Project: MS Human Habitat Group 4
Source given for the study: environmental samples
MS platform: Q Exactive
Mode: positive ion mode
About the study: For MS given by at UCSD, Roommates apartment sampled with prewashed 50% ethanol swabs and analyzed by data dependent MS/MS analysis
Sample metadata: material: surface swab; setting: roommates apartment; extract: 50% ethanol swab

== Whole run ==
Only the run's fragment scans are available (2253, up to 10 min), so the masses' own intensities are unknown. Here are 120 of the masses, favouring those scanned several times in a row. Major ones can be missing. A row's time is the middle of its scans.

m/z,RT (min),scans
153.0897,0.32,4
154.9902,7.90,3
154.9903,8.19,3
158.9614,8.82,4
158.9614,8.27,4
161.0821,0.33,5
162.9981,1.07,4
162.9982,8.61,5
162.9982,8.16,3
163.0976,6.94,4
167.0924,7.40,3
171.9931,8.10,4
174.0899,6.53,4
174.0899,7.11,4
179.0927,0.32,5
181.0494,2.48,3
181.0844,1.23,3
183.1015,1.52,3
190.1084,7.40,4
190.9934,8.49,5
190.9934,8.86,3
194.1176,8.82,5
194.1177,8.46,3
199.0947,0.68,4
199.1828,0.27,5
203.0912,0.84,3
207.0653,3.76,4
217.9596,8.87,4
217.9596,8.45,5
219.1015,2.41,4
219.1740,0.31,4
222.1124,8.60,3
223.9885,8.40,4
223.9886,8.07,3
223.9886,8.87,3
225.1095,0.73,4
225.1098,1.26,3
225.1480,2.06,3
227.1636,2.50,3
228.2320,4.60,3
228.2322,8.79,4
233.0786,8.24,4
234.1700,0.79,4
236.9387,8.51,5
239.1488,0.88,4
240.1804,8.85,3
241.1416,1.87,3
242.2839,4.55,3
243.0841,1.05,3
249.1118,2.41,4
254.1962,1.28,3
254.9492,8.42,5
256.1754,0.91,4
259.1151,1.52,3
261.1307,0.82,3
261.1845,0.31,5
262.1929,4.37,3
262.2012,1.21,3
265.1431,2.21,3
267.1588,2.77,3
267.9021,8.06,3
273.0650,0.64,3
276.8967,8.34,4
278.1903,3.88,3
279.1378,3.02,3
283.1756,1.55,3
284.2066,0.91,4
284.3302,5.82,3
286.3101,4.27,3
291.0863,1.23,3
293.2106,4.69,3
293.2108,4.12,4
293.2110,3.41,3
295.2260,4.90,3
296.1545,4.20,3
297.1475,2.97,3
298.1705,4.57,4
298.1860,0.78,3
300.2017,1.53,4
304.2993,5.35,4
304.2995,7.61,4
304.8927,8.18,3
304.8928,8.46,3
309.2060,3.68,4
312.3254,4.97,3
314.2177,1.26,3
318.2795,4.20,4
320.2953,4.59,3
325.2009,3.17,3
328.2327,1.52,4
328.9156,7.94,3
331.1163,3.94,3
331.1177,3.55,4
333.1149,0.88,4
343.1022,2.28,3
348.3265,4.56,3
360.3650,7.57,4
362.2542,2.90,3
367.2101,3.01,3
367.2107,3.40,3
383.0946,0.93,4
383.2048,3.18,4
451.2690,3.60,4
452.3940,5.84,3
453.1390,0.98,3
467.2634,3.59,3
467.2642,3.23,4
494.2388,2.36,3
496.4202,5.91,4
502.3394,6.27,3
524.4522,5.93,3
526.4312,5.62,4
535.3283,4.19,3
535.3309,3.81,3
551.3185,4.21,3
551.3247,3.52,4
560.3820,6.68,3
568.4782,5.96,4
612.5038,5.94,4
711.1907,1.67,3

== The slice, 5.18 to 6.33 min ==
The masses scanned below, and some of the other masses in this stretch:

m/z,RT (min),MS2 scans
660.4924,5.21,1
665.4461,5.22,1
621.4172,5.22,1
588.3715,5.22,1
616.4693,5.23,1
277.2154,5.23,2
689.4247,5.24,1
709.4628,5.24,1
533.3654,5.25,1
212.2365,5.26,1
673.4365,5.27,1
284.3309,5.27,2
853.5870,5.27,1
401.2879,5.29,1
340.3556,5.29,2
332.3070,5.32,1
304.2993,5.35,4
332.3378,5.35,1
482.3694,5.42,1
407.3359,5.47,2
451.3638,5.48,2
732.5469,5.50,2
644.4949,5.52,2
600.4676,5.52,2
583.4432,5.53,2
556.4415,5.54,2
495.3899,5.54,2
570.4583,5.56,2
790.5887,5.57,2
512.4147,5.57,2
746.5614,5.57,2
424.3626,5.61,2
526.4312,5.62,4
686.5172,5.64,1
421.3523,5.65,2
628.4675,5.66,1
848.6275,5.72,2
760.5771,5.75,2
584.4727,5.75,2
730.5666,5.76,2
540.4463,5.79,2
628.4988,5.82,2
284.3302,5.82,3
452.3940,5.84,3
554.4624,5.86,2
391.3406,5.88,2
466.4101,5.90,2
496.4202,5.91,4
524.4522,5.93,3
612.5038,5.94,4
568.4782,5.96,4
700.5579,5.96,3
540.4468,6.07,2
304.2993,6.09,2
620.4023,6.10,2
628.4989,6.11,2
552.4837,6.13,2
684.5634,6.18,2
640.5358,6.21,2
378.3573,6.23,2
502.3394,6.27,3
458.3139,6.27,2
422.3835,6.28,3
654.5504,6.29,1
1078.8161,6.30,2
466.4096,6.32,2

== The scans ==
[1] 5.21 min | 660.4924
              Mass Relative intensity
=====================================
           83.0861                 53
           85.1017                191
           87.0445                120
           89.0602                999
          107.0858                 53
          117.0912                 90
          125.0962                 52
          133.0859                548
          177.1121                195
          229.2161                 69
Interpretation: Assigned product ions: 229.2161 C14H29O2+, 177.1121 C8H17O4+, 117.0912 C6H13O2+, 89.0602 C4H9O2+, 87.0445 C4H7O2+, 85.1017 C6H13+. Tentatively CCCCCCCCCCOCCOCCOCCOCCOCCOCCOCCOCCOCCOCCOCCO or a related isomer (C32H66O12, [M+NH4]+). Estimated probability 0.57. Likely class: Organooxygen compounds.

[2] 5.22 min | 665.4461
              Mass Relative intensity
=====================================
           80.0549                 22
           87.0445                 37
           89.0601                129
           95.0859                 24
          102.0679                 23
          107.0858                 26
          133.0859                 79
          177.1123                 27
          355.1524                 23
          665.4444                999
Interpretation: Elutes with scan 1, and the two masses fit one molecule, C32H66O12, as [M+NH4]+ there and [M+Na]+ here. So this ion is probably C32H66NaO12+.

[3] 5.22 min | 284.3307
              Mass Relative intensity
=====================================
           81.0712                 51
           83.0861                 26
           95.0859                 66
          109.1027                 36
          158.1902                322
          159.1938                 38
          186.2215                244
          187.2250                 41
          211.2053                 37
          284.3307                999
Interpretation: Ion formula probably C19H42N+. Estimated probability 0.79.

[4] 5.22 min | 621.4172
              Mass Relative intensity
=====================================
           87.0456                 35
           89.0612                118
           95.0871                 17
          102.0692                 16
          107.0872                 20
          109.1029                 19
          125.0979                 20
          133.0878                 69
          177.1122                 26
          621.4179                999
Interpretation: The ion is C30H62NaO11+. This ion alone may not settle the call.

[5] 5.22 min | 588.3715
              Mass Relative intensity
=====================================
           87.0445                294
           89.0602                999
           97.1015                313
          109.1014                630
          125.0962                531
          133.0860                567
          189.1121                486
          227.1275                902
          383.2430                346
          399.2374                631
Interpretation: Peaks explained: 399.2374 C21H35O7+, 227.1275 C12H19O4+, 89.0602 C4H9O2+. Ion formula probably C30H54NO10+.

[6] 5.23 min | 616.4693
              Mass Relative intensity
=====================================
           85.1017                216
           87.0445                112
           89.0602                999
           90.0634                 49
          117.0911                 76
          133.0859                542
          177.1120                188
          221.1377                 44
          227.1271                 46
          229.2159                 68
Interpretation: Small ions: 117.0911 C6H13O2+, 89.0602 C4H9O2+, 87.0445 C4H7O2+, 85.1017 C6H13+. Possible markers: 89.0602 (polyethylene glycol unit). No confident formula. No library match.

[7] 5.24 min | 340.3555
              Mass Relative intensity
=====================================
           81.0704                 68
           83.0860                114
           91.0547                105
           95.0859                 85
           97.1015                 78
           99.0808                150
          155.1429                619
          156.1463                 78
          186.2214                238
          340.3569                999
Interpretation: Likely formula C22H46NO ([M]+, ion C22H46NO+). Estimated probability 0.81.
Candidates for C22H46NO [M]+, with the chance of each: 21% CCCCCCCCCC[N+](C)(C)CCCCCCCCC(C)=O (in silico); 79% something else

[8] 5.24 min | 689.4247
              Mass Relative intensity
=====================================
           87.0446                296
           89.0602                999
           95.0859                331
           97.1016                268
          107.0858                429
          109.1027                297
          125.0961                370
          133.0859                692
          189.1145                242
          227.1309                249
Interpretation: Small ions: 125.0961 C8H13O+, 107.0858 C8H11+, 95.0859 C7H11+, 89.0602 C4H9O2+, 87.0446 C4H7O2+. Possible markers: 89.0602 (polyethylene glycol unit). No confident formula. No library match.

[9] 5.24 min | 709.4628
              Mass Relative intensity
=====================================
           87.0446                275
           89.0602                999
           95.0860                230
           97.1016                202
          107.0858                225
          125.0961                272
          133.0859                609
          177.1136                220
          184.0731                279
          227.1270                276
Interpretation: Small ions: 125.0961 C8H13O+, 107.0858 C8H11+, 95.0860 C7H11+, 89.0602 C4H9O2+, 87.0446 C4H7O2+. Possible markers: 89.0602 (polyethylene glycol unit). Tentative formulas, best first: C38H65N2O10+ 0.18. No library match.

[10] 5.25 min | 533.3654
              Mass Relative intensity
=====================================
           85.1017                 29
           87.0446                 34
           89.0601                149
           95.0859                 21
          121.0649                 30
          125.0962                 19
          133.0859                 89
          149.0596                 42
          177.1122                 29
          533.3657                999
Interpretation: Tentatively CCCCCCCCCCOCCOCCOCCOCCOCCOCCOCCOCCO or a related isomer (C26H54O9, [M+Na]+). Estimated probability 0.50. Likely class: Organooxygen compounds. This ion alone may not settle the call.

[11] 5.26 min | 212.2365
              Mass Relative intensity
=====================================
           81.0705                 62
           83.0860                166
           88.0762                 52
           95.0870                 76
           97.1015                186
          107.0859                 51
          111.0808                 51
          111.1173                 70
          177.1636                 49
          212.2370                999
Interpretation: Ion formula probably C14H30N+. May be an in-source fragment.

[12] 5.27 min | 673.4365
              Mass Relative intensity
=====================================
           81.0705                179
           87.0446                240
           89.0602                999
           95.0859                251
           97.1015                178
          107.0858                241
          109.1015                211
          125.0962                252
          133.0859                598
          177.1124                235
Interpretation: Small ions: 125.0962 C8H13O+, 107.0858 C8H11+, 95.0859 C7H11+, 89.0602 C4H9O2+, 87.0446 C4H7O2+. Possible markers: 89.0602 (polyethylene glycol unit). No confident formula. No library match.

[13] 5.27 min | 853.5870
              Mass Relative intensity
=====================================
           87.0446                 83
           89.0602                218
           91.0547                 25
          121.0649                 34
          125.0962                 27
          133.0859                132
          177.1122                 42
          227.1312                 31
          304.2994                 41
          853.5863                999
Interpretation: [M+Na]+ of C42H86O15; best candidate, uncertain: CC(O)COC(C)COC(C)COC(C)COC(C)COC(C)COC(C)COC(C)COC(C)COC(C)COC(C)COC(C)COC(C)COC(C)CO. Estimated probability 0.68. Likely class: Organooxygen compounds. This ion alone may not settle the call.

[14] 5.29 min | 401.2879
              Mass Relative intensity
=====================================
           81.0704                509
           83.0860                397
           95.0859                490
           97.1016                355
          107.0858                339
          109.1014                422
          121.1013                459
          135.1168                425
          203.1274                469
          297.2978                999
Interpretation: Small ions: 135.1168 C10H15+, 121.1013 C9H13+, 109.1014 C8H13+, 95.0859 C7H11+, 81.0704 C6H9+. No confident formula. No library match.

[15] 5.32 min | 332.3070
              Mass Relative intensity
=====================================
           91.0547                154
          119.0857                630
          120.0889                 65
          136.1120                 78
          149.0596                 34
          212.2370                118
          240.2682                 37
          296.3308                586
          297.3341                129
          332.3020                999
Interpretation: Mass differences fit HCl to 296.3308. Small ions: 136.1120 C9H14N+, 119.0857 C9H11+, 91.0547 C7H7+. Possible markers: 91.0547 (benzyl or tropylium). No confident formula. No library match.

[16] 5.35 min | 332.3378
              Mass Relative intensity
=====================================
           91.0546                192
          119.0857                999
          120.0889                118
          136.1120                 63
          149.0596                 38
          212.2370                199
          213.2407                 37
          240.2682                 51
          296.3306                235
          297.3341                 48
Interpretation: Small ions: 119.0857 C9H11+, 91.0546 C7H7+. Possible markers: 91.0546 (benzyl or tropylium). No confident formula. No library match.

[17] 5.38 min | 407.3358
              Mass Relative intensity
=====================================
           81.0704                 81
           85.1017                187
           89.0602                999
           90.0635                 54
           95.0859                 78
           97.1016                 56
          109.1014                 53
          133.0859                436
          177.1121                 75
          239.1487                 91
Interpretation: Peaks explained: 239.1487 C10H23O6+, 109.1014 C8H13+, 97.1016 C7H13+, 95.0859 C7H11+, 85.1017 C6H13+, 81.0704 C6H9+. Likely Laureth-5, CCCCCCCCCCCCOCCOCCOCCOCCOCCO or a close isomer (C22H46O6, [M+H]+). Estimated probability 0.71. Likely class: Organooxygen compounds.

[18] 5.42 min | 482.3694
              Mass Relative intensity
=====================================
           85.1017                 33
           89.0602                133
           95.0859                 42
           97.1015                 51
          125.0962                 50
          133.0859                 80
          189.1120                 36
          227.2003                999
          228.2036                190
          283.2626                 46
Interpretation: Assigned product ions: 227.2003 C14H27O2+, 125.0962 C8H13O+, 97.1015 C7H13+, 89.0602 C4H9O2+. Tentatively CCCCCCCCCCCC(=O)OCCOCCOCCOCCOCCOCCO or a related isomer (C24H48O8, [M+NH4]+). Estimated probability 0.51. Likely class: Fatty Acyls.

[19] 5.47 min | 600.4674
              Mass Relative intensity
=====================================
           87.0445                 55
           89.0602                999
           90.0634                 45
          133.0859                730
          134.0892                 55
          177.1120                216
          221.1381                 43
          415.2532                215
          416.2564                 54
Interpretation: Likely Polidocanol, CCCCCCCCCCCCOCCOCCOCCOCCOCCOCCOCCOCCOCCO or a close isomer (C30H62O10, [M+NH4]+). Estimated probability 0.72. Likely class: Organooxygen compounds.

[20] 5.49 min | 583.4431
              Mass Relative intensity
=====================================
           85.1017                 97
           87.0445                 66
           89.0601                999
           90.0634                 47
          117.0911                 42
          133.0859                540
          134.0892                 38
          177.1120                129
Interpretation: Elutes with scan 19, and the two masses fit one molecule, C30H62O10, as [M+NH4]+ there and [M+H]+ here. Fragments: 177.1120 C8H17O4+, 89.0601 C4H9O2+. Polidocanol, CCCCCCCCCCCCOCCOCCOCCOCCOCCOCCOCCOCCOCCO or a close isomer (C30H62O10, [M+H]+). Estimated probability 0.92.

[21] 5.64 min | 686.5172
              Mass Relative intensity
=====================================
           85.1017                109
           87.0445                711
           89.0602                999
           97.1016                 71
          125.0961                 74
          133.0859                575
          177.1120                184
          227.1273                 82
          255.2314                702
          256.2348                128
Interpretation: Small ions: 125.0961 C8H13O+, 97.1016 C7H13+, 89.0602 C4H9O2+, 87.0445 C4H7O2+, 85.1017 C6H13+. Possible markers: 89.0602 (polyethylene glycol unit). Tentative formulas, best first: C38H72NO9+ 0.20. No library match.

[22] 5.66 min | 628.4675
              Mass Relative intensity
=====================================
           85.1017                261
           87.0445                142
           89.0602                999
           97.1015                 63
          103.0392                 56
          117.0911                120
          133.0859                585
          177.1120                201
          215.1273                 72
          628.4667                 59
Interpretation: Small ions: 117.0911 C6H13O2+, 97.1015 C7H13+, 89.0602 C4H9O2+, 87.0445 C4H7O2+, 85.1017 C6H13+. Possible markers: 89.0602 (polyethylene glycol unit). No confident formula. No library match.

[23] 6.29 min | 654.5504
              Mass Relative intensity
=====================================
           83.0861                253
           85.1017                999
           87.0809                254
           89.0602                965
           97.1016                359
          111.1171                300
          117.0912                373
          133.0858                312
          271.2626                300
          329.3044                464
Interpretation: Fragments: 329.3044 C20H41O3+, 117.0912 C6H13O2+, 97.1016 C7H13+, 85.1017 C6H13+. Likely formula C35H72O9 ([M+NH4]+, ion C35H76NO9+). Estimated probability 0.83. Likely class: Organooxygen compounds.
Candidates for C35H72O9 [M+NH4]+, with the chance of each: 12% CCCCCCCCCCCCCCOCCOCCOCCOC(C)COC(C)COC(C)COC(C)COC(C)CO (in silico); 88% something else

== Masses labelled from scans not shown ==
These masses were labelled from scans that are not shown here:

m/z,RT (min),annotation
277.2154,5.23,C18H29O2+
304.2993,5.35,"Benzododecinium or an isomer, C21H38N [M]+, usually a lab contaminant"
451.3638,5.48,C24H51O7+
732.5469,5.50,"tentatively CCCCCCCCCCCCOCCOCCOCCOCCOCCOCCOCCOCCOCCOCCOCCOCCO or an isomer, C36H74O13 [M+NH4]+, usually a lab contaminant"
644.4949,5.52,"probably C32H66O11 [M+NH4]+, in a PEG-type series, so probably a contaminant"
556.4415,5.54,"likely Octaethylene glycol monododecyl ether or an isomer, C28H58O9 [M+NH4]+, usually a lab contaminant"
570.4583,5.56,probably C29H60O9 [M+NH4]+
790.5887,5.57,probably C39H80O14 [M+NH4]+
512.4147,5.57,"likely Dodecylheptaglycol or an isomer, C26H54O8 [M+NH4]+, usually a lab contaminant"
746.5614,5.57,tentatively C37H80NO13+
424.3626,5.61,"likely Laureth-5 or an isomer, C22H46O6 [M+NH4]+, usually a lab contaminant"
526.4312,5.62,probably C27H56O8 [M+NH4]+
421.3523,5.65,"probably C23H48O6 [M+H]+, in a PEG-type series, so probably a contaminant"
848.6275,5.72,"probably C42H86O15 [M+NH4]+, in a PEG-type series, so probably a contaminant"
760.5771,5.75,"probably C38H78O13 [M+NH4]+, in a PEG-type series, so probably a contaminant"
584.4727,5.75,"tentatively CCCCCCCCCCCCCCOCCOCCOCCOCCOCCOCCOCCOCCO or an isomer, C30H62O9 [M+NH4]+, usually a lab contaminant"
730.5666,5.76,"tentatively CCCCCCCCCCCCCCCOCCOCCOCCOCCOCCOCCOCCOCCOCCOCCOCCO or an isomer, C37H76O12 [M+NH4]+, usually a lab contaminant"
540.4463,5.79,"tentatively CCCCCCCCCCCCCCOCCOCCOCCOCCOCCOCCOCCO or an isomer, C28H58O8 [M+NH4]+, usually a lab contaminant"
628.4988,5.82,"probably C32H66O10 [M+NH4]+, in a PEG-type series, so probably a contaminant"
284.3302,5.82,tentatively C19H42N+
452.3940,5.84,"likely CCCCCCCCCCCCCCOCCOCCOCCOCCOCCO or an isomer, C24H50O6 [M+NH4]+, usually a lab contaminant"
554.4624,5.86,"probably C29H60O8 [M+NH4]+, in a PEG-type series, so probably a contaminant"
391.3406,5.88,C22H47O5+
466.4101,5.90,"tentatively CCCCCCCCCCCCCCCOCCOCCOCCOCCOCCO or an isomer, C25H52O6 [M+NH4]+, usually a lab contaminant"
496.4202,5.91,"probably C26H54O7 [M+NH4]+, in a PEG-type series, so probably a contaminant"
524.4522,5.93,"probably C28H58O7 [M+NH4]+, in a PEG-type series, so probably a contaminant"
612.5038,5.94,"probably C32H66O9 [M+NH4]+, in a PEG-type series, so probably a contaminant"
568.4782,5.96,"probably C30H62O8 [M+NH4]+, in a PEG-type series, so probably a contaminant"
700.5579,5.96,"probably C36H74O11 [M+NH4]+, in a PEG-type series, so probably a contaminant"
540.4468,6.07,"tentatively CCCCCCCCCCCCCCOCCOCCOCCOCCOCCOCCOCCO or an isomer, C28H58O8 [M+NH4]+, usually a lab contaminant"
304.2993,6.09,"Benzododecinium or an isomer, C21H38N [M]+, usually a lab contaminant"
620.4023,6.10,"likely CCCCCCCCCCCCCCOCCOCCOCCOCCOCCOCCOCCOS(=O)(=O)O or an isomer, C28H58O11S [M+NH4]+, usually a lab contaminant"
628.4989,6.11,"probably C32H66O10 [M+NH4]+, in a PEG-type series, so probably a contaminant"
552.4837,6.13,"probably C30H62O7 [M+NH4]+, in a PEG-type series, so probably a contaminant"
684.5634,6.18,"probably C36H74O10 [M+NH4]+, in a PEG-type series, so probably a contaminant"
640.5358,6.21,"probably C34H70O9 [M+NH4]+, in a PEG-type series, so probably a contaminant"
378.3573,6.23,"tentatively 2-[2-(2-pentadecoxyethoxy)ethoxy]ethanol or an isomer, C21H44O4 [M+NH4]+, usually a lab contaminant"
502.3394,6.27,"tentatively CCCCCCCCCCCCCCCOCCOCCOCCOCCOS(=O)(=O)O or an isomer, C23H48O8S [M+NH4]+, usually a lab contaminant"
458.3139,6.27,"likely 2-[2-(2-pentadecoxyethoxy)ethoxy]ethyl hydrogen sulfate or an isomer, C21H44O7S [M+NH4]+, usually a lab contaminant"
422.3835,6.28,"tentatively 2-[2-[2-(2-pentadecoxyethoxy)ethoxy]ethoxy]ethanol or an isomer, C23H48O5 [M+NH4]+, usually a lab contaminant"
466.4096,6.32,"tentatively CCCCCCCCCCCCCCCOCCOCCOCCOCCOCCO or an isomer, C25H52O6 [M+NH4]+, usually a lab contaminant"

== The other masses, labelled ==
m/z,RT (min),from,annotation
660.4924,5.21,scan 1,"tentatively CCCCCCCCCCOCCOCCOCCOCCOCCOCCOCCOCCOCCOCCOCCO or an isomer, C32H66O12 [M+NH4]+, usually a lab contaminant"
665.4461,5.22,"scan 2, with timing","probably [M+Na]+ of the molecule that gives 660.4924 (tentatively CCCCCCCCCCOCCOCCOCCOCCOCCOCCOCCOCCOCCOCCOCCO or an isomer), usually a lab contaminant"
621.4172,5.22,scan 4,probably C30H62NaO11+
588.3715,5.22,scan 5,tentatively C30H54NO10+
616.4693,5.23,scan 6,unassigned
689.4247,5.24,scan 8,unassigned
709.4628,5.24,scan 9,unassigned
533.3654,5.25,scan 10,"tentatively CCCCCCCCCCOCCOCCOCCOCCOCCOCCOCCOCCO or an isomer, C26H54O9 [M+Na]+, usually a lab contaminant"
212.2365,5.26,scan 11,tentatively C14H30N+
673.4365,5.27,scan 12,unassigned
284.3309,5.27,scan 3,tentatively C19H42N+
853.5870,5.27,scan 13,"tentatively CC(O)COC(C)COC(C)COC(C)COC(C)COC(C)COC(C)COC(C)COC(C)COC(C)COC(C)COC(C)COC(C)COC(C)CO, C42H86O15 [M+Na]+, usually a lab contaminant"
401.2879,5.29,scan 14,unassigned
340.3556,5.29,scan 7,probably C22H46NO [M]+
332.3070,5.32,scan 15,unassigned
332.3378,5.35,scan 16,unassigned
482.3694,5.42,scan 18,"tentatively CCCCCCCCCCCC(=O)OCCOCCOCCOCCOCCOCCO or an isomer, C24H48O8 [M+NH4]+, usually a lab contaminant"
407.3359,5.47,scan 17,"likely Laureth-5 or an isomer, C22H46O6 [M+H]+, usually a lab contaminant"
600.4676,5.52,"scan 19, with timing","probably [M+NH4]+ of the molecule that gives 583.4432 (Polidocanol or an isomer), usually a lab contaminant"
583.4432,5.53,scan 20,"Polidocanol or an isomer, C30H62O10 [M+H]+, usually a lab contaminant"
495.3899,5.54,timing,"probably [M+H]+ of the molecule that gives 512.4147 (likely Dodecylheptaglycol or an isomer), usually a lab contaminant"
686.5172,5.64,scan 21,unassigned
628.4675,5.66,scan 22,unassigned
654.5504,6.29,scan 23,probably C35H72O9 [M+NH4]+
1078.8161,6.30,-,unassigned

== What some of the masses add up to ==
- At 5.21 min, 2 masses probably come from one molecule, tentatively CCCCCCCCCCOCCOCCOCCOCCOCCOCCOCCOCCOCCOCCOCCO or an isomer (C32H66O12), usually a lab contaminant: 660.4924 [M+NH4]+ and 665.4461 [M+Na]+.
- At 5.53 min, 2 masses probably come from one molecule, Polidocanol or an isomer (C30H62O10), usually a lab contaminant: 583.4432 [M+H]+ and 600.4676 [M+NH4]+.
- At 5.57 min, 2 masses probably come from one molecule, likely Dodecylheptaglycol or an isomer (C26H54O8), usually a lab contaminant: 512.4147 [M+NH4]+ and 495.3899 [M+H]+.